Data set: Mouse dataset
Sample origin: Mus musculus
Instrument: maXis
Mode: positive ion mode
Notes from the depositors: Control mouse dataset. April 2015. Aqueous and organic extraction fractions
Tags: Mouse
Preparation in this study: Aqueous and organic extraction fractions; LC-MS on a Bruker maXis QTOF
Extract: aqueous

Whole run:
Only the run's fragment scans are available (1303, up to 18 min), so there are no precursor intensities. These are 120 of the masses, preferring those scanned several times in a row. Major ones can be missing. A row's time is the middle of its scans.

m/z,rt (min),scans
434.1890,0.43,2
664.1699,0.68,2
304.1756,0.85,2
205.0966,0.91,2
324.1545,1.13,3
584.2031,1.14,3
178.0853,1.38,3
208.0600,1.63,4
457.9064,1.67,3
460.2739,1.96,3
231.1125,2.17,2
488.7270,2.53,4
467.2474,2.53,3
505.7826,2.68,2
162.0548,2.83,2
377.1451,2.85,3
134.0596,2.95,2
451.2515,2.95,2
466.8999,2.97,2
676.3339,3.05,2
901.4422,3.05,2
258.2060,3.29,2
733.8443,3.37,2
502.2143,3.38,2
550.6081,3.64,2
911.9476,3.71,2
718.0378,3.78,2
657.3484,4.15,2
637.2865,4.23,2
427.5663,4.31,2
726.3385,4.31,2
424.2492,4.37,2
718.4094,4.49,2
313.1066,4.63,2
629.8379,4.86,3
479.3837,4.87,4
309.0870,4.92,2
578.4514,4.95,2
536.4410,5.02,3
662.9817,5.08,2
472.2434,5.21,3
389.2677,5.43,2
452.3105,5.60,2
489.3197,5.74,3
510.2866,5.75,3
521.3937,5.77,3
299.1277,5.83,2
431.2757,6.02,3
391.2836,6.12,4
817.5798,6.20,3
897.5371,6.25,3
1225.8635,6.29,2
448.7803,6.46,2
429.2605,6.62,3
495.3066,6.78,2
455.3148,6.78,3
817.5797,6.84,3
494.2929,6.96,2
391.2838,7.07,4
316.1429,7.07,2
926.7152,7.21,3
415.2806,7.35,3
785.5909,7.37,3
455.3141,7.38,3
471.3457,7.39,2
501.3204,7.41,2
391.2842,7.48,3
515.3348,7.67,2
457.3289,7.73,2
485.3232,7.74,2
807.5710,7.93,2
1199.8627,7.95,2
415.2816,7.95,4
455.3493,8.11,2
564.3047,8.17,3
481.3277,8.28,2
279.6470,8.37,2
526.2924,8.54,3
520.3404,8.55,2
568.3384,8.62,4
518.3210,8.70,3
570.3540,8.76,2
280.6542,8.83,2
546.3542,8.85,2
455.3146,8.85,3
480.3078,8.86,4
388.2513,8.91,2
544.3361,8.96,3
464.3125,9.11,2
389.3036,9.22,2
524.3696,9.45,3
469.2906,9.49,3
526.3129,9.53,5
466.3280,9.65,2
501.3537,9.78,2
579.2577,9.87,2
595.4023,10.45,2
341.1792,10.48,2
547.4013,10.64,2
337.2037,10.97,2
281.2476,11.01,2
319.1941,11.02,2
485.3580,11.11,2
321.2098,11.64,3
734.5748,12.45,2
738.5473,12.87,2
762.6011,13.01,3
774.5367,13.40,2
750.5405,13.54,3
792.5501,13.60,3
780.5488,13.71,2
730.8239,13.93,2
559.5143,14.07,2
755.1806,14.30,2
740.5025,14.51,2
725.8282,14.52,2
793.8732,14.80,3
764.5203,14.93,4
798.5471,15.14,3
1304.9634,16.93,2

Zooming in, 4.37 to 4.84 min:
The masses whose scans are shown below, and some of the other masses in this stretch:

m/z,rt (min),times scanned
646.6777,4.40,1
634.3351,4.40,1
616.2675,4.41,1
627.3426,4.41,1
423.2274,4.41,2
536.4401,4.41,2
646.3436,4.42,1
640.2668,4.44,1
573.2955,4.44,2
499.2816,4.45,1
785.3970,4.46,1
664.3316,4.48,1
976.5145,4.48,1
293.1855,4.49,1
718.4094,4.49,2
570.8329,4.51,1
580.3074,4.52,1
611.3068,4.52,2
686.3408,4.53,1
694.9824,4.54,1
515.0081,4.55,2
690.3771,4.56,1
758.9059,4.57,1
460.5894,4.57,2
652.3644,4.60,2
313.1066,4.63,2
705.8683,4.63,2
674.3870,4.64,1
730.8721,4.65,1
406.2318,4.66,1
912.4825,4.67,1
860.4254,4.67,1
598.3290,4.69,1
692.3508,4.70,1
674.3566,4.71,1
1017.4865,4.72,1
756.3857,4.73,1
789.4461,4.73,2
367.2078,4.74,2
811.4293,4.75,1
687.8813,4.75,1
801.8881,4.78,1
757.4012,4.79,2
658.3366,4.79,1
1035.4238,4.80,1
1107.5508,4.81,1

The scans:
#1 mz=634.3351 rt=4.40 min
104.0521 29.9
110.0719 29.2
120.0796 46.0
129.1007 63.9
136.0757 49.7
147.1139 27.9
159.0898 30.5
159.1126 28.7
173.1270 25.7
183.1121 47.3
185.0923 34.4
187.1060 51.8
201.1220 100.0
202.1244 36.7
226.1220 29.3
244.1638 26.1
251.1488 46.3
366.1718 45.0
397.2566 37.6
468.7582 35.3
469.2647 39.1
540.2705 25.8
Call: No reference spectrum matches. No confident formula. Fragments with one fitting formula: 136.0757 C8H10NO+. Commonly read as 136.0757 (tyrosine immonium), though other structures fit.

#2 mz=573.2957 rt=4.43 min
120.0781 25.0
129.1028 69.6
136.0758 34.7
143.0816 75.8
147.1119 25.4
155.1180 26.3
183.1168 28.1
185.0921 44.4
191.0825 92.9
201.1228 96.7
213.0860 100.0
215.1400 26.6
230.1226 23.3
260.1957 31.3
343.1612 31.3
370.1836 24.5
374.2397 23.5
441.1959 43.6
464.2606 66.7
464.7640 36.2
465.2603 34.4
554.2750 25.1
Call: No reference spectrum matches. No confident formula. Fragments with one fitting formula: 155.1180 C8H15N2O+, 136.0758 C8H10NO+. Commonly read as 136.0758 (tyrosine immonium), though other structures fit.

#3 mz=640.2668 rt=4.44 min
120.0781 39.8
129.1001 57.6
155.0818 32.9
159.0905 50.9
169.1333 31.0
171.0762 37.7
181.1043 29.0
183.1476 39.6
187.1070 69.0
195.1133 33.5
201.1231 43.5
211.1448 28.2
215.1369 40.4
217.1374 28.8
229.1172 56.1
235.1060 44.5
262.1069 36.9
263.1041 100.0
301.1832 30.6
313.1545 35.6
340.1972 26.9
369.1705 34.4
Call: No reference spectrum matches. No confident formula. Fragments with one fitting formula: 169.1333 C9H17N2O+, 159.0905 C10H11N2+. Commonly read as 159.0905 (tryptophan immonium), though other structures fit.

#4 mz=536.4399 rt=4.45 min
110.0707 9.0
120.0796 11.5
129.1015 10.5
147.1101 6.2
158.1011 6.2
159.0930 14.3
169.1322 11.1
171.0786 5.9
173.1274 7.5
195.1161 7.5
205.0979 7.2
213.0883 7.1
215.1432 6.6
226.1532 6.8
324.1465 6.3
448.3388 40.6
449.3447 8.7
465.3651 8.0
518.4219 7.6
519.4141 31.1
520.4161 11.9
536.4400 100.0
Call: Tentative composition C31H58N3O4+.
Peak formulas, by exact mass: 110.0707 = C5H8N3+ | 120.0796 = C8H10N+ | 169.1322 = C9H17N2O+ | 171.0786 = C12H11O+ | 173.1274 = C8H17N2O2+ | 195.1161 = C15H15+ | 215.1432 = C15H19O+ | 226.1532 = C11H20N3O2+ | 448.3388 = C27H46NO4+ | 465.3651 = C27H49N2O4+ | 519.4141 = C31H55N2O4+ | 536.4400 = precursor

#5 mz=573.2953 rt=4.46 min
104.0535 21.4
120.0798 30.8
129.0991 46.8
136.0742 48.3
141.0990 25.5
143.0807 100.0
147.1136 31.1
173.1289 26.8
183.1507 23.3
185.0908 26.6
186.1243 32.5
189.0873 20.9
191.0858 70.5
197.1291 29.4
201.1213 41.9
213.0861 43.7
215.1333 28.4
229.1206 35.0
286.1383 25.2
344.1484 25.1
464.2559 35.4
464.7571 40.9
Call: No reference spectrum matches. No confident formula. Fragments with one fitting formula: 120.0798 C8H10N+. Commonly read as 120.0798 (phenylalanine immonium), though other structures fit.

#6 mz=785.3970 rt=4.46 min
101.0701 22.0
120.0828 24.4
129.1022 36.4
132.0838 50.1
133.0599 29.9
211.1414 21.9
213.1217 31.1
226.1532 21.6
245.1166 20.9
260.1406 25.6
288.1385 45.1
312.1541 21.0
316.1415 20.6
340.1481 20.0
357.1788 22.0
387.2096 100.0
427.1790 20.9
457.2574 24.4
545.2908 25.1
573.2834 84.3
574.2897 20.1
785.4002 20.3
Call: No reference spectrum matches. No confident formula. Fragments with one fitting formula: 101.0701 C4H9N2O+.

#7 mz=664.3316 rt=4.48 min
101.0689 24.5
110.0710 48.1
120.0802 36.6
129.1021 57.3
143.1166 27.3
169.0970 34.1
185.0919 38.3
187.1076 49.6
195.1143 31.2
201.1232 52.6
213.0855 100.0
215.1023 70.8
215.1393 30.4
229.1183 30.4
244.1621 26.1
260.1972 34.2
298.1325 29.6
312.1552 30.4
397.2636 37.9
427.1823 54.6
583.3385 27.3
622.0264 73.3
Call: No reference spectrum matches. No confident formula. Fragments with one fitting formula: 120.0802 C8H10N+. Commonly read as 120.0802 (phenylalanine immonium), though other structures fit.

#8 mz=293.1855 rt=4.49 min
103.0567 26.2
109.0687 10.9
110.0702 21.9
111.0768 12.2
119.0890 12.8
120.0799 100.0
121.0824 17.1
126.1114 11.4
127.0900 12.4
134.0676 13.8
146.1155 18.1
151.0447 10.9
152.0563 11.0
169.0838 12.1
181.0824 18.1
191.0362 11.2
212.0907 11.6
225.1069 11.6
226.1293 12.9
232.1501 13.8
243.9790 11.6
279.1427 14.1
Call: C16H25N2O3+; most likely C16H24N2O3 as [M+H]+. No structure assigned. Much of the strong signal is not assigned to this ion.

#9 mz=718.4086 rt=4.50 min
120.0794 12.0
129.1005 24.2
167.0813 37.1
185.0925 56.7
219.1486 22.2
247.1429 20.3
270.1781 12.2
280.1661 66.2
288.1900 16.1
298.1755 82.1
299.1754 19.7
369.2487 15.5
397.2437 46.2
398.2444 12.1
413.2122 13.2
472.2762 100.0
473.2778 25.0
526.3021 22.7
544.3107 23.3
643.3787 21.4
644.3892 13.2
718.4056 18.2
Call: C35H56N7O9+; most likely C35H55N7O9 as [M+H]+. No structure assigned.
Peak formulas, by exact mass: 120.0794 = C8H10N+ | 167.0813 = C8H11N2O2+ | 185.0925 = C8H13N2O3+ | 219.1486 = C13H19N2O+ | 247.1429 = C14H19N2O2+ | 299.1754 = C18H23N2O2+ | 643.3787 = C33H51N6O7+ | 718.4056 = precursor
Ranked candidates for C35H55N7O9 [M+H]+: CC(C)CC(NC(=O)C(CO)NC(=O)C1CCCN1C(=O)C(Cc1ccccc1)NC(=O)C(N)C(C)C)C(=O)NC(C(=O)NCC(=O)O)C(C)C (in silico) (0.14) | none of these (0.86)

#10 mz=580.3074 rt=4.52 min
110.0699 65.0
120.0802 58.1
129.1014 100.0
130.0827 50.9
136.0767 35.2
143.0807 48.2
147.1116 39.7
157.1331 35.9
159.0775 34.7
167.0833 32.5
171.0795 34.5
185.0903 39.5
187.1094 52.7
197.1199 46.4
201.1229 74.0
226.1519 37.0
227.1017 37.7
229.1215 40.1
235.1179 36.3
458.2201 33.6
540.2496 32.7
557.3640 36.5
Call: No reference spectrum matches. No confident formula. Fragments with one fitting formula: 147.1116 C6H15N2O2+, 120.0802 C8H10N+. Commonly read as 120.0802 (phenylalanine immonium), though other structures fit.

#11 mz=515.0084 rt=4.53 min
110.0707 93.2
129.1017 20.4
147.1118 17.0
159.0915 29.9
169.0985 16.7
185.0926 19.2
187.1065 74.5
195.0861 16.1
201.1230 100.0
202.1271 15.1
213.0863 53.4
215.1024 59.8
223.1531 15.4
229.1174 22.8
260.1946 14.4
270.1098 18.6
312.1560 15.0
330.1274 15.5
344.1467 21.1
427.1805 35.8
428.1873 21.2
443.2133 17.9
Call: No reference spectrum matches. No confident formula.

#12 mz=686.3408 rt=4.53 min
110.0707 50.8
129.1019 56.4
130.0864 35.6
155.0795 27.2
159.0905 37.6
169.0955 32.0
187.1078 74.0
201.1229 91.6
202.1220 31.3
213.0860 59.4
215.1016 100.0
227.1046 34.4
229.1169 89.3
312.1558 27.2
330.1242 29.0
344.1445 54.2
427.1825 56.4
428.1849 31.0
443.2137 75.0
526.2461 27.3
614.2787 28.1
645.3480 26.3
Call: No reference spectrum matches. No confident formula. Fragments with one fitting formula: 159.0905 C10H11N2+, 130.0864 C6H12NO2+. Commonly read as 159.0905 (tryptophan immonium), though other structures fit.

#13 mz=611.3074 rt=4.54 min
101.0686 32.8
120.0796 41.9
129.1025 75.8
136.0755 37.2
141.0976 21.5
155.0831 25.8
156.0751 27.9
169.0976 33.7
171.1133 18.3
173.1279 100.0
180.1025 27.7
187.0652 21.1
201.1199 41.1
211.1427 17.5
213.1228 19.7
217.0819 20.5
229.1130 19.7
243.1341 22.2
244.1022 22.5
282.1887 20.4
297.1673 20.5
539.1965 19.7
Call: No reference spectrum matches. No confident formula.

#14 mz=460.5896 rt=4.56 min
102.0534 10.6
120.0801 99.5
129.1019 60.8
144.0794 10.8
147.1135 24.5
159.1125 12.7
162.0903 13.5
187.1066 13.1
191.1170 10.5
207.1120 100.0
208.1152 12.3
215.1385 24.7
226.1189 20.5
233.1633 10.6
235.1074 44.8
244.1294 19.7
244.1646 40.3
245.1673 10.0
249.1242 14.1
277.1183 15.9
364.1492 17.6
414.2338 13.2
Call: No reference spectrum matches. No confident formula. Fragments with one fitting formula: 120.0801 C8H10N+, 102.0534 C4H8NO2+. Commonly read as 120.0801 (phenylalanine immonium), though other structures fit.

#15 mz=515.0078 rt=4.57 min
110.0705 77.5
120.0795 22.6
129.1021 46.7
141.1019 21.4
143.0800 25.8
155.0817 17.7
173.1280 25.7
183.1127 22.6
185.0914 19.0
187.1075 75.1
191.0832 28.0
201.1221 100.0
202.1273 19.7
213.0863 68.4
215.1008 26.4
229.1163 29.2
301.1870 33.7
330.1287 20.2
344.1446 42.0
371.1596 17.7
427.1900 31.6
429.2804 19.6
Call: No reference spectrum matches. No confident formula.

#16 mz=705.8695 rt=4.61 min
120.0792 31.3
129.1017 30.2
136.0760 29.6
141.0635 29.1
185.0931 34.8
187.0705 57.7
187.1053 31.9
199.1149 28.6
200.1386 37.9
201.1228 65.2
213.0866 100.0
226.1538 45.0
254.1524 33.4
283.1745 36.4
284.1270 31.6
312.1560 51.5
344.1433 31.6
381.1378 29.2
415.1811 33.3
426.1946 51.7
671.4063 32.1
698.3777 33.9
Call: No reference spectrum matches. No confident formula. Fragments with one fitting formula: 136.0760 C8H10NO+. Commonly read as 136.0760 (tyrosine immonium), though other structures fit.

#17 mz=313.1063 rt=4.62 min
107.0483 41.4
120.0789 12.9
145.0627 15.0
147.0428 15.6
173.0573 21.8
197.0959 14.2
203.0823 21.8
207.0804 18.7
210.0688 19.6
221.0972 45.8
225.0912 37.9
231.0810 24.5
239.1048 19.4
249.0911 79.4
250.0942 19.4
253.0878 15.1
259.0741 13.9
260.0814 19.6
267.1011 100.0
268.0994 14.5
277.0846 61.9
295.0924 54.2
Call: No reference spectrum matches. No confident formula. Neutral losses: 2 H2O to 277.0846, CH2O2 to 267.1011, CH2O2 + H2O to 249.0911, C2H2O3 to 239.1048.

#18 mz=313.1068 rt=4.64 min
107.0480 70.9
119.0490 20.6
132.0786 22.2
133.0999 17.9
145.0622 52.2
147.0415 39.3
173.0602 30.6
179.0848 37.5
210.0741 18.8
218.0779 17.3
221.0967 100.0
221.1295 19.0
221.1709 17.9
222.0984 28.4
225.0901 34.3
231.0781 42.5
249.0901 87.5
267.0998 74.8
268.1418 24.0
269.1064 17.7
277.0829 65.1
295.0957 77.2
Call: C18H17O5+; most likely C18H16O5 as [M+H]+. No structure assigned.

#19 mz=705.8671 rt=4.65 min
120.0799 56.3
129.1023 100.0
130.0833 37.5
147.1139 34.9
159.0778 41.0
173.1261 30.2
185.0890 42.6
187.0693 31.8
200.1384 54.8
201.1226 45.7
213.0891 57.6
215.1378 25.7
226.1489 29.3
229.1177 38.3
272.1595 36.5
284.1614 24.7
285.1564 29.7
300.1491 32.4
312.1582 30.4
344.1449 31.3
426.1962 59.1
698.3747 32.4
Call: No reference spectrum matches. No confident formula. Fragments with one fitting formula: 120.0799 C8H10N+. Commonly read as 120.0799 (phenylalanine immonium), though other structures fit.

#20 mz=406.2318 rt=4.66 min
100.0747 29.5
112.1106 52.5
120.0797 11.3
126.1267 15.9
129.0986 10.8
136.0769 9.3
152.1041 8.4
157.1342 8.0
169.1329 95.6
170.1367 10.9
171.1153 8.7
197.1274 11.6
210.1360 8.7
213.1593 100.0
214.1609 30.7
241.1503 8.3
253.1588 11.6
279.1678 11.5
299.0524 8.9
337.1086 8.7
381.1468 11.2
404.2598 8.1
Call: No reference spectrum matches. No confident formula. Fragments with one fitting formula: 126.1267 C8H16N+, 120.0797 C8H10N+, 112.1106 C7H14N+.

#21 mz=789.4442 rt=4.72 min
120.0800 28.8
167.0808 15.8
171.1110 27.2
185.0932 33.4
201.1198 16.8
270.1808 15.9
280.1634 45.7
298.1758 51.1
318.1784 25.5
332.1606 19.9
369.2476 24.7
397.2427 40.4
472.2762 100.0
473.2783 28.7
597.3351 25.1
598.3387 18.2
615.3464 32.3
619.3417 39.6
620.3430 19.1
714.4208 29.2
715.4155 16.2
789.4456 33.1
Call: C38H61N8O10+; most likely C38H60N8O10 as [M+H]+. No structure assigned.
Peak formulas, by exact mass: 120.0800 = C8H10N+ | 167.0808 = C8H11N2O2+ | 171.1110 = C8H15N2O2+ | 185.0932 = C11H11N3+• | 270.1808 = C13H24N3O3+ | 280.1634 = C14H22N3O3+ | 318.1784 = C17H24N3O3+ | 715.4155 = C37H57N5O9+• | 789.4456 = precursor

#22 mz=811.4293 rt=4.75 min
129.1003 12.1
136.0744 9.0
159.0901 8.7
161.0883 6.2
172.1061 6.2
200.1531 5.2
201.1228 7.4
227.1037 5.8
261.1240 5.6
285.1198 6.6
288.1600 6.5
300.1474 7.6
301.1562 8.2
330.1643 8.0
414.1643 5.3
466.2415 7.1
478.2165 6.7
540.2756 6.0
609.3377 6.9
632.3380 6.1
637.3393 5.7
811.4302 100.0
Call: Elutes with scan 21, and the two masses fit one molecule, C38H60N8O10, as [M+H]+ there and [M+Na]+ here. So this ion is probably C38H60N8NaO10+.
Peak formulas, by exact mass: 136.0744 = C8H10NO+ | 159.0901 = C10H11N2+ | 811.4302 = precursor

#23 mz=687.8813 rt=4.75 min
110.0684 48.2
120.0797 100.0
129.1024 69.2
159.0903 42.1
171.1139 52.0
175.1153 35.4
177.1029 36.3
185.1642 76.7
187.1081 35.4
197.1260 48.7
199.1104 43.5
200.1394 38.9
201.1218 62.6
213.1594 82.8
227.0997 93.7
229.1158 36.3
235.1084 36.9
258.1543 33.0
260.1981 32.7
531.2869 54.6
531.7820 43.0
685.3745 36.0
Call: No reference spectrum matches. No confident formula. Fragments with one fitting formula: 120.0797 C8H10N+. Commonly read as 120.0797 (phenylalanine immonium), though other structures fit.

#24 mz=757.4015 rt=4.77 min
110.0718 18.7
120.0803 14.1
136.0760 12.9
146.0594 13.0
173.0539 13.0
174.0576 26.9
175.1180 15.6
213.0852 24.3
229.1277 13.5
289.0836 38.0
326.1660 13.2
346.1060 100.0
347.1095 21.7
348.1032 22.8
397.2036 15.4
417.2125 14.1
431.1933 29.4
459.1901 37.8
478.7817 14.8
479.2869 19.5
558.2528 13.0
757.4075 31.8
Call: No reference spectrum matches. No confident formula. Fragments with one fitting formula: 173.0539 C6H9N2O4+, 136.0760 C8H10NO+, 120.0803 C8H10N+.

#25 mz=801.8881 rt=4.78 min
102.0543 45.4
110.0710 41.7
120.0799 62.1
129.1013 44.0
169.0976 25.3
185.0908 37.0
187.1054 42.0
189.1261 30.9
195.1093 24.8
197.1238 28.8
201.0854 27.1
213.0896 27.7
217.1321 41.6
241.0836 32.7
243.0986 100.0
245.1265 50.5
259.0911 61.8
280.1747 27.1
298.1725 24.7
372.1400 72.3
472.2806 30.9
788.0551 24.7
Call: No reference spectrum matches. No confident formula. Fragments with one fitting formula: 120.0799 C8H10N+, 102.0543 C4H8NO2+. Commonly read as 120.0799 (phenylalanine immonium), though other structures fit.

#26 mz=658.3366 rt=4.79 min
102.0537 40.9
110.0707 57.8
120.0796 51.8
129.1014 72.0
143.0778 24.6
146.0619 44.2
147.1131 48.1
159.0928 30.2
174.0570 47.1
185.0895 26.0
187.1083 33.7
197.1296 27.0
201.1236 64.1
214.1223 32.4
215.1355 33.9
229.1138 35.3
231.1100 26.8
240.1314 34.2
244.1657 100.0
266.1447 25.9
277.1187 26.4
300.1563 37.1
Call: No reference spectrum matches. No confident formula. Fragments with one fitting formula: 102.0537 C4H8NO2+.

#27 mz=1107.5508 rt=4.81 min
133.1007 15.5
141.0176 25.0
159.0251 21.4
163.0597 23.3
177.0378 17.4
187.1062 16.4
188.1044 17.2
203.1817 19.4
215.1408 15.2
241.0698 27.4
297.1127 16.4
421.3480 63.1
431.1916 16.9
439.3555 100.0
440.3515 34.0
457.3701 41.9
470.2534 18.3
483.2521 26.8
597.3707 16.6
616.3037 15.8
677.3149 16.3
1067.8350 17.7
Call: [M+H]+ of C53H86O24; a weak lead is Soyasaponin A2, CC1(C)CC2C3=CCC4C5(C)CCC(OC6OC(C(=O)O)C(O)C(O)C6OC6OC(CO)C(O)C(O)C6O)C(C)(CO)C5CCC4(C)C3(C)CCC2(C)C(OC2OCC(O)C(OC3OC(CO)C(O)C(O)C3O)C2O)C1O or something close to it.
Peak formulas, by exact mass: 133.1007 = C10H13+ | 141.0176 = C6H5O4+ | 163.0597 = C6H11O5+ | 177.0378 = C6H9O6+ | 215.1408 = C15H19O+ | 241.0698 = C11H13O6+ | 297.1127 = C18H17O4+ | 421.3480 = C23H49O6+ | 431.1916 = C20H31O10+ | 439.3555 = C30H47O2+ | 483.2521 = C32H35O4+ | 616.3037 = C30H48O13+•

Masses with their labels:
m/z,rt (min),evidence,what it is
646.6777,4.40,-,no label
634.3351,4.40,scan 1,no label
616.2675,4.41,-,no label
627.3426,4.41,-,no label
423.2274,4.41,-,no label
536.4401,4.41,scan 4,tentatively C31H58N3O4+
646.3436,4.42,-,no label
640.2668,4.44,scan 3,no label
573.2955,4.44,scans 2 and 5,no label
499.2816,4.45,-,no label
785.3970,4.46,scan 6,no label
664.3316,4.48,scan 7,no label
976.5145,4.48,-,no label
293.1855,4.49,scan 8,probably C16H24N2O3 [M+H]+ (the spectrum may be mixed)
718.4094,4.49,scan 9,probably C35H55N7O9 [M+H]+
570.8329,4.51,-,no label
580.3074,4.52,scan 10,no label
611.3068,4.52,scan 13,no label
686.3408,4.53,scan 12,no label
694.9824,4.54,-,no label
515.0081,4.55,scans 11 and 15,no label
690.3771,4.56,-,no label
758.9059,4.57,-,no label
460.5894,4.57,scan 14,no label
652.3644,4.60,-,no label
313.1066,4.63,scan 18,probably C18H16O5 [M+H]+
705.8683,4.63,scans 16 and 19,no label
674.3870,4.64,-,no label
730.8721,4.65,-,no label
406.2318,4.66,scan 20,no label
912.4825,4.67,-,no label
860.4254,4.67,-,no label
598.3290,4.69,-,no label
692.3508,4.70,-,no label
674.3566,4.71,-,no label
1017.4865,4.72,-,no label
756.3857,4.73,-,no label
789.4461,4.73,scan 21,probably C38H60N8O10 [M+H]+
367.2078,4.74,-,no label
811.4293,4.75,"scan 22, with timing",probably [M+Na]+ of the molecule that gives 789.4461 (C38H60N8O10)
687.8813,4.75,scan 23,no label
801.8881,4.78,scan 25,no label
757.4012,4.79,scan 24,no label
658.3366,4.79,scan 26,no label
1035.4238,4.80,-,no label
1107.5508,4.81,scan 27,"tentatively Soyasaponin A2 or an isomer, C53H86O24 [M+H]+"

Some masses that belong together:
- At 4.73 min, 2 masses probably come from one molecule, C38H60N8O10: 789.4461 [M+H]+ and 811.4293 [M+Na]+.